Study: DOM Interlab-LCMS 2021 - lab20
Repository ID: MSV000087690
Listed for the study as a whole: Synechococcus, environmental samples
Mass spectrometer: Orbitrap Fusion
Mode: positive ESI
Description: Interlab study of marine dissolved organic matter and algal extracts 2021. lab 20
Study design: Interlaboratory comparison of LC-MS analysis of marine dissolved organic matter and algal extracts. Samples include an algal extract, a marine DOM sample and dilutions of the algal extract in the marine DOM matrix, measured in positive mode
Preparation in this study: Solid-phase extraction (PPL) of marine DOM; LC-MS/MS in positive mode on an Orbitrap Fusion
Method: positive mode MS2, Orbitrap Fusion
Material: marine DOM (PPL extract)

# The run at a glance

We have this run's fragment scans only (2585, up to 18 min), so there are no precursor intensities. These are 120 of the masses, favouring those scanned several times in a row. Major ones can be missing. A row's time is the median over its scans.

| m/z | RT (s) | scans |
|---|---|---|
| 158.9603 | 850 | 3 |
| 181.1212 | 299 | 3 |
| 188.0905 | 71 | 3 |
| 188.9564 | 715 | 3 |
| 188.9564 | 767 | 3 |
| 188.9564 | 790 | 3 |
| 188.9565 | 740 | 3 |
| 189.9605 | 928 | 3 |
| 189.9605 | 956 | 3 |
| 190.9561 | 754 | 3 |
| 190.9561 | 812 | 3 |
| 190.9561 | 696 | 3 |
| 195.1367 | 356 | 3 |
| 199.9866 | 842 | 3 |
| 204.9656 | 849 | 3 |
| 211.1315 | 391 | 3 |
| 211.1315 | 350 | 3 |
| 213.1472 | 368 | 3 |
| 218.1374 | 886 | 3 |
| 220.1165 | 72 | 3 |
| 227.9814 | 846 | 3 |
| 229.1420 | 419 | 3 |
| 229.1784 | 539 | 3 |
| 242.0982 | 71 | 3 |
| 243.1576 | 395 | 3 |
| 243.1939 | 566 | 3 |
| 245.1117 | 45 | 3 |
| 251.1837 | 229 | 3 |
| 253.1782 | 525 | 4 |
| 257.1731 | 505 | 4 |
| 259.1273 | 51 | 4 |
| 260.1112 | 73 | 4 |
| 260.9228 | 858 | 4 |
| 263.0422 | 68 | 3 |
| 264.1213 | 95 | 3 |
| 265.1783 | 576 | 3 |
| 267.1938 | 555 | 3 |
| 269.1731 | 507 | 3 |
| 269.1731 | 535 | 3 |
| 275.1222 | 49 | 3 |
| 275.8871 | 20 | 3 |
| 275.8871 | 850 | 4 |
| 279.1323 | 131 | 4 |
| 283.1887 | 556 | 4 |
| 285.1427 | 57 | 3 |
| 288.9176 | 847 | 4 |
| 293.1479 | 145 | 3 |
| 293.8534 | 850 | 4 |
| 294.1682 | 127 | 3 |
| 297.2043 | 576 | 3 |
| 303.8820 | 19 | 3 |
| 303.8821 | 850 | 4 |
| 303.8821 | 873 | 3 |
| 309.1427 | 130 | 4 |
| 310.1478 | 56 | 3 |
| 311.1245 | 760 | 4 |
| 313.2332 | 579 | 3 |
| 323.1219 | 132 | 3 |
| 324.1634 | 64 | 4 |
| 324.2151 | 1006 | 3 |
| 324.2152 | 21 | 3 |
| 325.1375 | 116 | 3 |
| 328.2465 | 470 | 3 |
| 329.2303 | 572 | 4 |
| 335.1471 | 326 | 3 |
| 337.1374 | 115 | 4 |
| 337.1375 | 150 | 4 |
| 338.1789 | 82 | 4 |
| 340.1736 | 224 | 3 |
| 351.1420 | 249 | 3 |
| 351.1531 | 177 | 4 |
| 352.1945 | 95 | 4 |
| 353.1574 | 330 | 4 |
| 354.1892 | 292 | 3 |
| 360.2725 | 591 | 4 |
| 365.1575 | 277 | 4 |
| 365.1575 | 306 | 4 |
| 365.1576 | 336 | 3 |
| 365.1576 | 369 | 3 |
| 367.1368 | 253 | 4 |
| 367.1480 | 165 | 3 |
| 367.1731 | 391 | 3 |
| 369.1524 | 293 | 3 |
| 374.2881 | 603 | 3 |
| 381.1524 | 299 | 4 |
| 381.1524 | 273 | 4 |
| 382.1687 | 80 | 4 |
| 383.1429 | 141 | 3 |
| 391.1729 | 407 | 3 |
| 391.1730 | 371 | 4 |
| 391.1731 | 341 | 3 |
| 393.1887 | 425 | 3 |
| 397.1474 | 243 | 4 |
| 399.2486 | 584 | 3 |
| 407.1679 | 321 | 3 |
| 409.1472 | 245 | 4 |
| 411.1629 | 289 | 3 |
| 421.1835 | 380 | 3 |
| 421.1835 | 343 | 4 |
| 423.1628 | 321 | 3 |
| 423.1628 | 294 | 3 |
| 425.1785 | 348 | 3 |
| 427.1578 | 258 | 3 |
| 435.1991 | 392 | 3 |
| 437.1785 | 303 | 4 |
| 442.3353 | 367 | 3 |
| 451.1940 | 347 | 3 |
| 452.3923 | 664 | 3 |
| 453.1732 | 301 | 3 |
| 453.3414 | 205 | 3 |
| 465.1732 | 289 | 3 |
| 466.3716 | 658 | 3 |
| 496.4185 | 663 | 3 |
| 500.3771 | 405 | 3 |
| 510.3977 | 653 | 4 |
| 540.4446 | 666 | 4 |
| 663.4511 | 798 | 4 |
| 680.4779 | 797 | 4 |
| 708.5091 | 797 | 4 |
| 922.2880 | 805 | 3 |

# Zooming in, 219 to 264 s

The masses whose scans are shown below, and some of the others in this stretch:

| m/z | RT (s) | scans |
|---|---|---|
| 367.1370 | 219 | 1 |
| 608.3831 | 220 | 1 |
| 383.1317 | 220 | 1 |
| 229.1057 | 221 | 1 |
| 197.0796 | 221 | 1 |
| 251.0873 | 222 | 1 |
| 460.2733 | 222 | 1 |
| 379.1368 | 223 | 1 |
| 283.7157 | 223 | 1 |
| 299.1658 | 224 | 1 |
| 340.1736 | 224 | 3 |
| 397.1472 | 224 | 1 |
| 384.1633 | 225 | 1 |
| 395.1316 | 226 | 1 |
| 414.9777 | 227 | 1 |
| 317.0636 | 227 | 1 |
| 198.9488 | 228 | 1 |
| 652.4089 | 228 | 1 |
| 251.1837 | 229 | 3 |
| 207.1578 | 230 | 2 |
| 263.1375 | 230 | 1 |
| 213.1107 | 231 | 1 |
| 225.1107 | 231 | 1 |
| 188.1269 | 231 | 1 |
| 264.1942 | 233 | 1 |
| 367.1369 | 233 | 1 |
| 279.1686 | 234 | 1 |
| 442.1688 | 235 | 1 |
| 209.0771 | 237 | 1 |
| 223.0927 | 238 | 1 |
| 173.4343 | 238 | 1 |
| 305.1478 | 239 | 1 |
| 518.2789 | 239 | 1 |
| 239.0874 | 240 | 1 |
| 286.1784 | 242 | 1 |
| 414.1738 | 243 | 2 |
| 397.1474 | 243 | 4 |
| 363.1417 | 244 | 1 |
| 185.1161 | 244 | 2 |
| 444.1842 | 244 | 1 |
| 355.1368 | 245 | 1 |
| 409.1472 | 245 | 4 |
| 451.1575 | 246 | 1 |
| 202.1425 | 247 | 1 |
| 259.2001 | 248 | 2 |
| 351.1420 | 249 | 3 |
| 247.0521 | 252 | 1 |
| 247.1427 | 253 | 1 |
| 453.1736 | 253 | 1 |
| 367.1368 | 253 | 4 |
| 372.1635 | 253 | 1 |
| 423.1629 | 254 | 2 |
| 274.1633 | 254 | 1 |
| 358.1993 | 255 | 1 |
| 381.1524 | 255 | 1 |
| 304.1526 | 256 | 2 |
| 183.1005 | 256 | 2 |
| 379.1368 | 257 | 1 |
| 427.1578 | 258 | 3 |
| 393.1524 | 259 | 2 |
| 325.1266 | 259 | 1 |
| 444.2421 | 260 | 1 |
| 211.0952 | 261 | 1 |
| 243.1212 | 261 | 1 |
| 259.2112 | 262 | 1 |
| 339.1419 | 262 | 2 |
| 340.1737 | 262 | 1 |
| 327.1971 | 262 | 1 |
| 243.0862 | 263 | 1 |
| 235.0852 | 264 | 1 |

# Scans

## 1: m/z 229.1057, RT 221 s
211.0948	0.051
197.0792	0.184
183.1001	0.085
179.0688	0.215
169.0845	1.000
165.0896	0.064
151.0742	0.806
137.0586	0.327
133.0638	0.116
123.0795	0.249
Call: C11H17O5+; most likely C11H16O5 as [M+H]+. No structure assigned.
Peaks: 123.0795 C8H11O+ loss of C3H6O4; 133.0638 C9H9O+; 137.0586 C8H9O2+ loss of C3H8O3; 151.0742 C9H11O2+ loss of C2H6O3; 165.0896 C10H13O2+ loss of CH2O2 + H2O; 169.0845 C9H13O3+ loss of C2H4O2; 179.0688 C10H11O3+; 183.1001 C10H15O3+ loss of CH2O2; 197.0792 C10H13O4+ loss of CH4O; 211.0948 C11H15O4+ loss of H2O

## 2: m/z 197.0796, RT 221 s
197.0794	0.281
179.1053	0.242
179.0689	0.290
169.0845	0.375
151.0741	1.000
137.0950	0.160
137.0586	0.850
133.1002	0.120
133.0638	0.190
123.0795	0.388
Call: The ion is C10H13O4+.
Peaks: 123.0795 C8H11O+ loss of C2H2O3; 133.0638 C9H9O+ loss of CH2O2 + H2O; 137.0586 C8H9O2+ loss of C2H4O2; 151.0741 C9H11O2+ loss of CH2O2; 169.0845 C9H13O3+ loss of CO; 179.0689 C10H11O3+ loss of H2O; 197.0794 C10H13O4+ precursor

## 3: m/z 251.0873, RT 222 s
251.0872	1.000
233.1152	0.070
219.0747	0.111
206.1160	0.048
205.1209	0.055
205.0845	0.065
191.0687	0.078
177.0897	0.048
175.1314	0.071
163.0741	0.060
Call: Appears at about the same time as scan 1, and the two masses fit one molecule, C11H16O5, as [M+H]+ there and [M+Na]+ here. The ion is then C11H16NaO5+.

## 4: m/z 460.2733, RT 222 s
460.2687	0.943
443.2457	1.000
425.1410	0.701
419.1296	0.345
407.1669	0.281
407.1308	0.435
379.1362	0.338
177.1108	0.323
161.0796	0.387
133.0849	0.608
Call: Neutral losses: NH3 to 443.2457. Low-mass fragments fit 161.0796 C7H13O4+, 133.0849 C6H13O3+. Often a marker: 133.0849 (polyethylene glycol unit); isomers are possible.

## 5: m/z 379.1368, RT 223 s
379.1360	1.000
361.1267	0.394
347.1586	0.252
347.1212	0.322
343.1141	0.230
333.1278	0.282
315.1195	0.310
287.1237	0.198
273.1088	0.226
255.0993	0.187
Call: The ion is C19H23O8+.
Peaks: 255.0993 C16H15O3+ loss of C3H8O5; 315.1195 C18H19O5+ loss of CH2O2 + H2O; 343.1141 C19H19O6+ loss of 2 H2O; 379.1360 C19H23O8+ precursor

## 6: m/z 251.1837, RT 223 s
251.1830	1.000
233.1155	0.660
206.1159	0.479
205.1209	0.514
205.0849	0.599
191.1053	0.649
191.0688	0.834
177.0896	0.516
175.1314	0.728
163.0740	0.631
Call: Best ion formula, uncertain: C12H27O5+. The call may need more than this one scan.

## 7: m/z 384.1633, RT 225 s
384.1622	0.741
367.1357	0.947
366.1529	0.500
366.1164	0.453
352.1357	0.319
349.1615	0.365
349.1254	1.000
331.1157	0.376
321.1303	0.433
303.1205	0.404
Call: The ion is C18H26NO8+.
Peaks: 303.1205 C17H19O5+; 321.1303 C17H21O6+ loss of CH5NO2; 331.1157 C18H19O6+ loss of 2 H2O + NH3; 349.1254 C18H21O7+ loss of H2O + NH3; 352.1357 C17H22NO7+ loss of CH4O; 366.1529 C18H24NO7+ loss of H2O; 367.1357 C18H23O8+ loss of NH3; 384.1622 C18H26NO8+ precursor

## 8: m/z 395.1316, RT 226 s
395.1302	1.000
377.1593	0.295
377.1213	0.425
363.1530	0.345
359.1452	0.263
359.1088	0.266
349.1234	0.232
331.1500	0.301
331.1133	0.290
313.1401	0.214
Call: C19H23O9+; most likely C19H22O9 as [M+H]+. No structure assigned.
Peaks: 359.1088 C19H19O7+ loss of 2 H2O; 377.1213 C19H21O8+ loss of H2O; 395.1302 C19H23O9+ precursor

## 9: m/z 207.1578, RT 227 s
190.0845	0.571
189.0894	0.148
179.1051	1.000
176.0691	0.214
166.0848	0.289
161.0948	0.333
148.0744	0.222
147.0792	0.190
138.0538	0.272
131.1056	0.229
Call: Best ion formula, uncertain: C10H23O4+. The call may need more than this one scan. Much of the strong signal is not assigned to this ion.

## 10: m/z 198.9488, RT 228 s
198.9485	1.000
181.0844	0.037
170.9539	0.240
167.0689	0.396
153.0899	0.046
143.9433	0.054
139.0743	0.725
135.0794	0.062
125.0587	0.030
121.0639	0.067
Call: Neutral losses: CO to 170.9539.

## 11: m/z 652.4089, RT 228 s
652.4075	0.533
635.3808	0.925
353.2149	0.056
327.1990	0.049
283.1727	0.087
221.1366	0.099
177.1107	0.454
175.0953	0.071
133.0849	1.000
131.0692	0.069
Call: [M+NH4]+ of C28H58O15, probably HO-PEG14-OH, OCCOCCOCCOCCOCCOCCOCCOCCOCCOCCOCCOCCOCCOCCO. Likely class: Organooxygen compounds.
Peaks: 131.0692 C6H11O3+; 133.0849 C6H13O3+; 175.0953 C8H15O4+; 177.1107 C8H17O4+; 221.1366 C10H21O5+; 283.1727 C12H27O7+; 327.1990 C14H31O8+; 353.2149 C16H33O8+; 635.3808 C28H59O15+ loss of NH3; 652.4075 C28H62NO15+ precursor
Possible structures for C28H58O15 [M+NH4]+ (probability): HO-PEG14-OH, OCCOCCOCCOCCOCCOCCOCCOCCOCCOCCOCCOCCOCCOCCO 78%; something else 22%

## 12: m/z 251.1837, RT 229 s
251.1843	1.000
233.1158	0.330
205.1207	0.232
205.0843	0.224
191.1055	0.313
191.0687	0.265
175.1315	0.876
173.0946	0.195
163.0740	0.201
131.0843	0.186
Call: Best ion formula, uncertain: C12H27O5+. The call may need more than this one scan.

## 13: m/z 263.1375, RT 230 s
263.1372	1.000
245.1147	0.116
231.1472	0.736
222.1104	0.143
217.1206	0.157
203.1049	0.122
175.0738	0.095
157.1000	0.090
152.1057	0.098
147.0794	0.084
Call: Best ion formula, uncertain: C14H19N2O3+.
Peaks: 147.0794 C10H11O+ loss of C4H8N2O2; 152.1057 C9H14NO+ loss of C5H5NO2; 157.1000 C12H13+ loss of C2H6N2O3; 175.0738 C11H11O2+ loss of C3H8N2O; 203.1049 C13H15O2+ loss of CH4N2O; 222.1104 C12H16NO3+ loss of C2H3N; 263.1372 C14H19N2O3+ precursor

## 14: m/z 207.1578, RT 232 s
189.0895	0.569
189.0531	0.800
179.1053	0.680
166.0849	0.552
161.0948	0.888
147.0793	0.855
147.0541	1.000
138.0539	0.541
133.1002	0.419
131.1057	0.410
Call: Best ion formula, uncertain: C10H23O4+. The call may need more than this one scan. Much of the strong signal is not assigned to this ion.

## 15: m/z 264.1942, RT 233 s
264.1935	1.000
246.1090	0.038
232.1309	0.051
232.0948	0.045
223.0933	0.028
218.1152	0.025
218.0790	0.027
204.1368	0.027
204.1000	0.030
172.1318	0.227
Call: Best ion formula, uncertain: C16H26NO2+.
Peaks: 172.1318 C9H18NO2+ loss of C7H8; 204.1368 C13H18NO+ loss of C3H8O; 264.1935 C16H26NO2+ precursor

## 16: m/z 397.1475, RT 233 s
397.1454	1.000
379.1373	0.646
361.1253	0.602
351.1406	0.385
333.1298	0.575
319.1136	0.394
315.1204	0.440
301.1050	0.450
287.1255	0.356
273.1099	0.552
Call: C19H25O9+; most likely C19H24O9 as [M+H]+. No structure assigned.
Peaks: 273.1099 C16H17O4+ loss of C3H8O5; 287.1255 C17H19O4+ loss of C2H6O5; 301.1050 C17H17O5+; 315.1204 C18H19O5+; 333.1298 C18H21O6+ loss of CH2O2 + H2O; 351.1406 C18H23O7+ loss of CH2O2; 361.1253 C19H21O7+ loss of 2 H2O; 397.1454 C19H25O9+ precursor

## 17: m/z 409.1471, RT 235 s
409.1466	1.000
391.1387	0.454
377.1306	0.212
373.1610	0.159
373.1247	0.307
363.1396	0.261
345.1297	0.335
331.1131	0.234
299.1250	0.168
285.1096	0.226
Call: C20H25O9+; most likely C20H24O9 as [M+H]+. No structure assigned.
Peaks: 285.1096 C17H17O4+ loss of C3H8O5; 299.1250 C18H19O4+ loss of C2H6O5; 345.1297 C19H21O6+ loss of CH2O2 + H2O; 373.1247 C20H21O7+ loss of 2 H2O; 409.1466 C20H25O9+ precursor
Possible structures for C20H24O9 [M+H]+ (probability): Eurycomanone, C=C1C(O)C2(O)OCC34C(CC5C(C)=CC(=O)C(O)C5(C)C23)OC(=O)C(O)C14O 10%; CC1C(=O)OC2C(O)C34C5CC(C(C)(C)C)C36CC(=O)OC6OC4(C(=O)O5)C12O 8%; CC1=CC(=O)C(O)C2(C)C1CC1OC(=O)C(O)C3(O)C(C)C4(O)C(=O)OCC13C42 3%; something else 79%

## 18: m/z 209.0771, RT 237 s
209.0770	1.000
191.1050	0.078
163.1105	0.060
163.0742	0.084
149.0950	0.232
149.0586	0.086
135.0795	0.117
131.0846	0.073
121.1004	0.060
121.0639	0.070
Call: Best ion formula, uncertain: C9H14NaO4+.

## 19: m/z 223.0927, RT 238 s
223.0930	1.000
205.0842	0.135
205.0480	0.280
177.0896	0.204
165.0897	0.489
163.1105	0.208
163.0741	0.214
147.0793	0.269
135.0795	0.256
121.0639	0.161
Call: C10H16NaO4+; most likely C10H16O4 as [M+Na]+. No structure assigned. A better scan would help confirm this.
Peaks: 121.0639 C8H9O+; 135.0795 C9H11O+; 147.0793 C10H11O+; 163.0741 C10H11O2+; 165.0897 C10H13O2+; 223.0930 C10H16NaO4+ precursor

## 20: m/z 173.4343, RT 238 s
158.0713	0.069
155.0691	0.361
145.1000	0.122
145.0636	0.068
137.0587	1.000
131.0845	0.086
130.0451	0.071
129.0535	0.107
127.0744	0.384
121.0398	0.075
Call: No annotation.

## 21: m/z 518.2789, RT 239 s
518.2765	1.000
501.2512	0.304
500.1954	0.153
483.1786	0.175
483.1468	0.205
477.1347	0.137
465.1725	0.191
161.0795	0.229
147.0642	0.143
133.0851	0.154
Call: Neutral losses: NH3 to 501.2512. Low-mass fragments fit 161.0795 C7H13O4+, 147.0642 C6H11O4+, 133.0851 C6H13O3+. Often a marker: 133.0851 (polyethylene glycol unit); isomers are possible.

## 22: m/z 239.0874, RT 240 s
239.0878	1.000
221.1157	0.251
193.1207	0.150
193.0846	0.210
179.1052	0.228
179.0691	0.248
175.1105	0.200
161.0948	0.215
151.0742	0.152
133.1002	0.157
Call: Best ion formula, uncertain: C10H16NaO5+. The call may need more than this one scan.

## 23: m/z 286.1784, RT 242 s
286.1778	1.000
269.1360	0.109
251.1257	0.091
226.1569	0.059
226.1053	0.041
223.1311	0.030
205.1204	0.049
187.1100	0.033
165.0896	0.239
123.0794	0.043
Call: C18H24NO2+; most likely C18H23NO2 as [M+H]+. No structure assigned.
Peaks: 123.0794 C8H11O+ loss of C10H13NO; 165.0896 C10H13O2+ loss of C8H11N; 187.1100 C13H15O+ loss of C5H9NO; 205.1204 C13H17O2+ loss of C5H7N; 226.1569 C16H20N+ loss of C2H4O2; 286.1778 C18H24NO2+ precursor

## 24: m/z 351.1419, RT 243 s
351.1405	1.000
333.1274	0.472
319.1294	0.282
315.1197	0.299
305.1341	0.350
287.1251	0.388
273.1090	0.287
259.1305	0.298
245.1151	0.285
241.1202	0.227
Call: C18H23O7+; most likely C18H22O7 as [M+H]+. No structure assigned.
Peaks: 241.1202 C16H17O2+ loss of C2H6O5; 245.1151 C15H17O3+ loss of C3H6O4; 259.1305 C16H19O3+ loss of C2H4O4; 273.1090 C16H17O4+ loss of C2H6O3; 287.1251 C17H19O4+ loss of CH2O2 + H2O; 315.1197 C18H19O5+ loss of 2 H2O; 351.1405 C18H23O7+ precursor

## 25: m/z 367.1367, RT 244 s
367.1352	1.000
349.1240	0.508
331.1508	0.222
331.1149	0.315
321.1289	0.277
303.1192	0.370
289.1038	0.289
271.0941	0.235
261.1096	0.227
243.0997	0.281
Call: C18H23O8+; most likely C18H22O8 as [M+H]+. No structure assigned.
Peaks: 243.0997 C15H15O3+ loss of C3H8O5; 261.1096 C15H17O4+ loss of C3H6O4; 271.0941 C16H15O4+; 289.1038 C16H17O5+ loss of C2H6O3; 331.1149 C18H19O6+ loss of 2 H2O; 367.1352 C18H23O8+ precursor

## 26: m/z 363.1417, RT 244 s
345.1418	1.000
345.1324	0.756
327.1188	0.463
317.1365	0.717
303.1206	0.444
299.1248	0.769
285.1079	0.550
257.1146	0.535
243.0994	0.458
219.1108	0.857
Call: C19H23O7+; most likely C19H22O7 as [M+H]+. No structure assigned.
Peaks: 243.0994 C15H15O3+ loss of C4H8O4; 257.1146 C16H17O3+ loss of C3H6O4; 299.1248 C18H19O4+ loss of CH2O2 + H2O; 303.1206 C17H19O5+ loss of C2H4O2; 317.1365 C18H21O5+ loss of CH2O2

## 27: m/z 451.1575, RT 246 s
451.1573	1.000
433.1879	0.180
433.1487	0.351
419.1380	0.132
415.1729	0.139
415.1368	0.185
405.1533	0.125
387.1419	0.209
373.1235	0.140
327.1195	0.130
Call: The ion is C22H27O10+.

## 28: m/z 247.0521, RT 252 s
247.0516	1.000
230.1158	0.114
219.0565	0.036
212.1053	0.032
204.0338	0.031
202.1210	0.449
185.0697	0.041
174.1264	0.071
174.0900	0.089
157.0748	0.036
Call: Low-mass fragments fit 157.0748 C10H9N2+.

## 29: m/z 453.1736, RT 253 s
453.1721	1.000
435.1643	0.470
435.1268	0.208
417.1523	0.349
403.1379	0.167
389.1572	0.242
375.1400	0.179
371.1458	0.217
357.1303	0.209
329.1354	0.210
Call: C22H29O10+; most likely C22H28O10 as [M+H]+. No structure assigned.
Peaks: 329.1354 C19H21O5+ loss of C3H8O5; 357.1303 C20H21O6+; 371.1458 C21H23O6+; 375.1400 C20H23O7+ loss of C2H6O3; 389.1572 C21H25O7+ loss of CH2O2 + H2O; 417.1523 C22H25O8+ loss of 2 H2O; 453.1721 C22H29O10+ precursor

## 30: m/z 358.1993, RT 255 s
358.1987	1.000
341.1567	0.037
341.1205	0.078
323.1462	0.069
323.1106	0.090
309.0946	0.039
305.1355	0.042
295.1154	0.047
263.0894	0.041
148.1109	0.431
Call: Low-mass fragments fit 148.1109 C10H14N+. Candidate ion formulas, none certain: C21H28NO4+ 0.09.

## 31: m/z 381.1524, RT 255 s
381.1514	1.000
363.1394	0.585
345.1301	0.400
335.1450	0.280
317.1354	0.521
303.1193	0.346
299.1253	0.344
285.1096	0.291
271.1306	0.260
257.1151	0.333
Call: C19H25O8+; most likely C19H24O8 as [M+H]+. No structure assigned.
Peaks: 257.1151 C16H17O3+ loss of C3H8O5; 271.1306 C17H19O3+ loss of C2H6O5; 285.1096 C17H17O4+; 299.1253 C18H19O4+; 317.1354 C18H21O5+ loss of CH2O2 + H2O; 345.1301 C19H21O6+ loss of 2 H2O; 381.1514 C19H25O8+ precursor

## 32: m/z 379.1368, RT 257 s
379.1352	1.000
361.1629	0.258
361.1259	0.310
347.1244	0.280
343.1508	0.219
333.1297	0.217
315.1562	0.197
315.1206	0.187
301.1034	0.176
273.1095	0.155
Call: Best ion formula, uncertain: C19H23O8+.
Peaks: 273.1095 C16H17O4+ loss of C3H6O4; 315.1206 C18H19O5+ loss of CH2O2 + H2O; 333.1297 C18H21O6+ loss of CH2O2; 361.1259 C19H21O7+ loss of H2O; 379.1352 C19H23O8+ precursor

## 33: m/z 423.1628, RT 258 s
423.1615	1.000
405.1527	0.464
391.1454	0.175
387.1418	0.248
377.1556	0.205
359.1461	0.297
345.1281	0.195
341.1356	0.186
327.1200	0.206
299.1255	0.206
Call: C21H27O9+; most likely C21H26O9 as [M+H]+. No structure assigned.
Peaks: 299.1255 C18H19O4+ loss of C3H8O5; 327.1200 C19H19O5+; 341.1356 C20H21O5+; 359.1461 C20H23O6+ loss of CH2O2 + H2O; 377.1556 C20H25O7+ loss of CH2O2; 387.1418 C21H23O7+ loss of 2 H2O; 423.1615 C21H27O9+ precursor

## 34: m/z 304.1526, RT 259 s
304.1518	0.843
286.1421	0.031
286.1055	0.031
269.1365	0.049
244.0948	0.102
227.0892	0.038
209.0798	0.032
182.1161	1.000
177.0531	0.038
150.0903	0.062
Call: [M+H]+ of C17H21NO4; best candidate, uncertain: Cocaine, COC(=O)C1C(OC(=O)c2ccccc2)CC2CCC1N2C. Likely class: Benzene and substituted derivatives. A better scan would help confirm this.
Peaks: 150.0903 C9H12NO+ loss of C8H10O3; 182.1161 C10H16NO2+ loss of C7H6O2; 244.0948 C14H14NO3+ loss of C3H8O; 304.1518 C17H22NO4+ precursor
Possible structures for C17H21NO4 [M+H]+ (probability): Cocaine, COC(=O)C1C(OC(=O)c2ccccc2)CC2CCC1N2C 66%; something else 34%

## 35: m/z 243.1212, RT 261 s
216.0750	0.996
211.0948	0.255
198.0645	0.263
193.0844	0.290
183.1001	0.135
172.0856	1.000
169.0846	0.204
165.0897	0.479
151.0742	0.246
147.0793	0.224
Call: The ion is C12H19O5+.

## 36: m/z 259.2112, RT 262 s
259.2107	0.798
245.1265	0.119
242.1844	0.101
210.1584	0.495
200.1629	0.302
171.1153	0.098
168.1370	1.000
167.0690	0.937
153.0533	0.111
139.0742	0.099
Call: Best ion formula, uncertain: C12H27N4O2+.
Peaks: 139.0742 C8H11O2+; 168.1370 C10H18NO+ loss of C2H9N3O; 200.1629 C11H22NO2+ loss of CH5N3; 210.1584 C11H20N3O+; 242.1844 C12H24N3O2+ loss of NH3; 259.2107 C12H27N4O2+ precursor

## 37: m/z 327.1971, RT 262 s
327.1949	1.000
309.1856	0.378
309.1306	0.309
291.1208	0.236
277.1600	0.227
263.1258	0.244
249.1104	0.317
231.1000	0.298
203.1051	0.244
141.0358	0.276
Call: Best ion formula, uncertain: C18H31O3S+. A better scan would help confirm this.
Peaks: 141.0358 C7H9OS+ loss of C11H22O2; 277.1600 C17H25OS+; 309.1856 C18H29O2S+ loss of H2O; 327.1949 C18H31O3S+ precursor

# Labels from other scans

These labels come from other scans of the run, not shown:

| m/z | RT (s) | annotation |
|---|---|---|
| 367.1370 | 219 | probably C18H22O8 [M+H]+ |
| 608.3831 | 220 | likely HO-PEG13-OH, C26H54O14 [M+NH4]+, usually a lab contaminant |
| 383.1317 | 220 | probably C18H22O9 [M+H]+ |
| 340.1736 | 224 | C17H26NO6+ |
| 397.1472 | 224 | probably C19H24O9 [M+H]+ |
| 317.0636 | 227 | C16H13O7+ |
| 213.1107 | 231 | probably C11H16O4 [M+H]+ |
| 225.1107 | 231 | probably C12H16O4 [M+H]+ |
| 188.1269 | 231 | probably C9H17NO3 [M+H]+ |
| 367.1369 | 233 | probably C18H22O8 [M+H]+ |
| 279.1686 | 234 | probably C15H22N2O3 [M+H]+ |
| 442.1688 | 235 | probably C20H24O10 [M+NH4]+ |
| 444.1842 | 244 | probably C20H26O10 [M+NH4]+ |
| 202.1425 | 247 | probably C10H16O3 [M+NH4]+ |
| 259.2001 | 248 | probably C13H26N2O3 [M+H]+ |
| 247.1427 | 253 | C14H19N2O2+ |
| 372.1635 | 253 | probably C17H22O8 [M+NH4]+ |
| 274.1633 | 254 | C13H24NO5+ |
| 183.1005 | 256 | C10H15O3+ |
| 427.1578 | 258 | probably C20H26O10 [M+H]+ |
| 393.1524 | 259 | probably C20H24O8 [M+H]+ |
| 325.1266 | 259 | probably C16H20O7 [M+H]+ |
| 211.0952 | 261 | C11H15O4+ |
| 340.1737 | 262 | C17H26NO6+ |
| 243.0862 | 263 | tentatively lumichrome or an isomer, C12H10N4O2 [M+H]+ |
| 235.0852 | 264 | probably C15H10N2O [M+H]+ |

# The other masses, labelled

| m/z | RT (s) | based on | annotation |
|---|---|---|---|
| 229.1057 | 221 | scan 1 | probably C11H16O5 [M+H]+ |
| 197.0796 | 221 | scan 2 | C10H13O4+ |
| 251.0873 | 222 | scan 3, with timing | probably [M+Na]+ of the molecule that gives 229.1057 (C11H16O5) |
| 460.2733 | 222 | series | probably a PEG-type polymer or detergent, one of a series 44.026 Da apart in neutral mass |
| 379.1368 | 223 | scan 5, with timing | probably [M+H-H2O]+ of the molecule that gives 397.1472 (C19H24O9) |
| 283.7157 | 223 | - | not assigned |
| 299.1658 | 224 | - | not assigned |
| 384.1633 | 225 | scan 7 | C18H26NO8+ |
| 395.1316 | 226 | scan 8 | probably C19H22O9 [M+H]+ |
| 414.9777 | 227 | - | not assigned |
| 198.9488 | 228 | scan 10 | not assigned |
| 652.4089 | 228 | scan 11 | likely HO-PEG14-OH, C28H58O15 [M+NH4]+, usually a lab contaminant |
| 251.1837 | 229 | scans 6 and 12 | tentatively C12H27O5+ |
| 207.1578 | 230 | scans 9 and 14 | tentatively C10H23O4+ (the spectrum may be mixed) |
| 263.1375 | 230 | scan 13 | tentatively C14H19N2O3+ |
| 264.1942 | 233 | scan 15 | tentatively C16H26NO2+ |
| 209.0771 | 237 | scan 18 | tentatively C9H14NaO4+ |
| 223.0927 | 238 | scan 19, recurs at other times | probably C10H16O4 [M+Na]+ (perhaps background, or a peak's tail) |
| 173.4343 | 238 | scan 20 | not assigned |
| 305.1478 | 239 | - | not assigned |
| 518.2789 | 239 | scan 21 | not assigned |
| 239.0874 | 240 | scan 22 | tentatively C10H16NaO5+ |
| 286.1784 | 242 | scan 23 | probably C18H23NO2 [M+H]+ |
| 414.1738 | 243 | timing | probably [M+NH4]+ of the molecule that gives 397.1474 (C19H24O9) |
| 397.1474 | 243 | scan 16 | probably C19H24O9 [M+H]+ |
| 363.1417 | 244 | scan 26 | probably C19H22O7 [M+H]+ |
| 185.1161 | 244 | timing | probably [M+H]+ of the molecule that gives 202.1425 (C10H16O3) |
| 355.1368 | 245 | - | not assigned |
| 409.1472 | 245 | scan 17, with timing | probably [M+H-H2O]+ of the molecule that gives 444.1842 (C20H26O10) |
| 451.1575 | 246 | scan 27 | probably C22H27O10+ |
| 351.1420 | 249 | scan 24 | probably C18H22O7 [M+H]+ |
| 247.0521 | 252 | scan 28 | not assigned |
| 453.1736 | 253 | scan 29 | probably C22H28O10 [M+H]+ |
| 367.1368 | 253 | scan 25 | probably C18H22O8 [M+H]+ |
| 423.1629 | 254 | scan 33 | probably C21H26O9 [M+H]+ |
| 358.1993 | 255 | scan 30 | not assigned |
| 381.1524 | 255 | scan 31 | probably C19H24O8 [M+H]+ |
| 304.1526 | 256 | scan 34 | tentatively Cocaine, C17H21NO4 [M+H]+ |
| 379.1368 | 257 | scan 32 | tentatively C19H23O8+ |
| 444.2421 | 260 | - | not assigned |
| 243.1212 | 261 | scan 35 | probably C12H19O5+ |
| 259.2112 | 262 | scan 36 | tentatively C12H27N4O2+ |
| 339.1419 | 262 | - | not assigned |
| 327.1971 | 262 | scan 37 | tentatively C18H31O3S+ |

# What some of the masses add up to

- At 221 s, 2 masses probably come from one molecule, C11H16O5: 229.1057 [M+H]+ and 251.0873 [M+Na]+.
- At 224 s, 2 masses probably come from one molecule, C19H24O9: 397.1472 [M+H]+ and 379.1368 [M+H-H2O]+.
- At 243 s, 2 masses probably come from one molecule, C19H24O9: 397.1474 [M+H]+ and 414.1738 [M+NH4]+.
- At 244 s, 2 masses probably come from one molecule, C20H26O10: 444.1842 [M+NH4]+ and 409.1472 [M+H-H2O]+.
- At 247 s, 2 masses probably come from one molecule, C10H16O3: 202.1425 [M+NH4]+ and 185.1161 [M+H]+.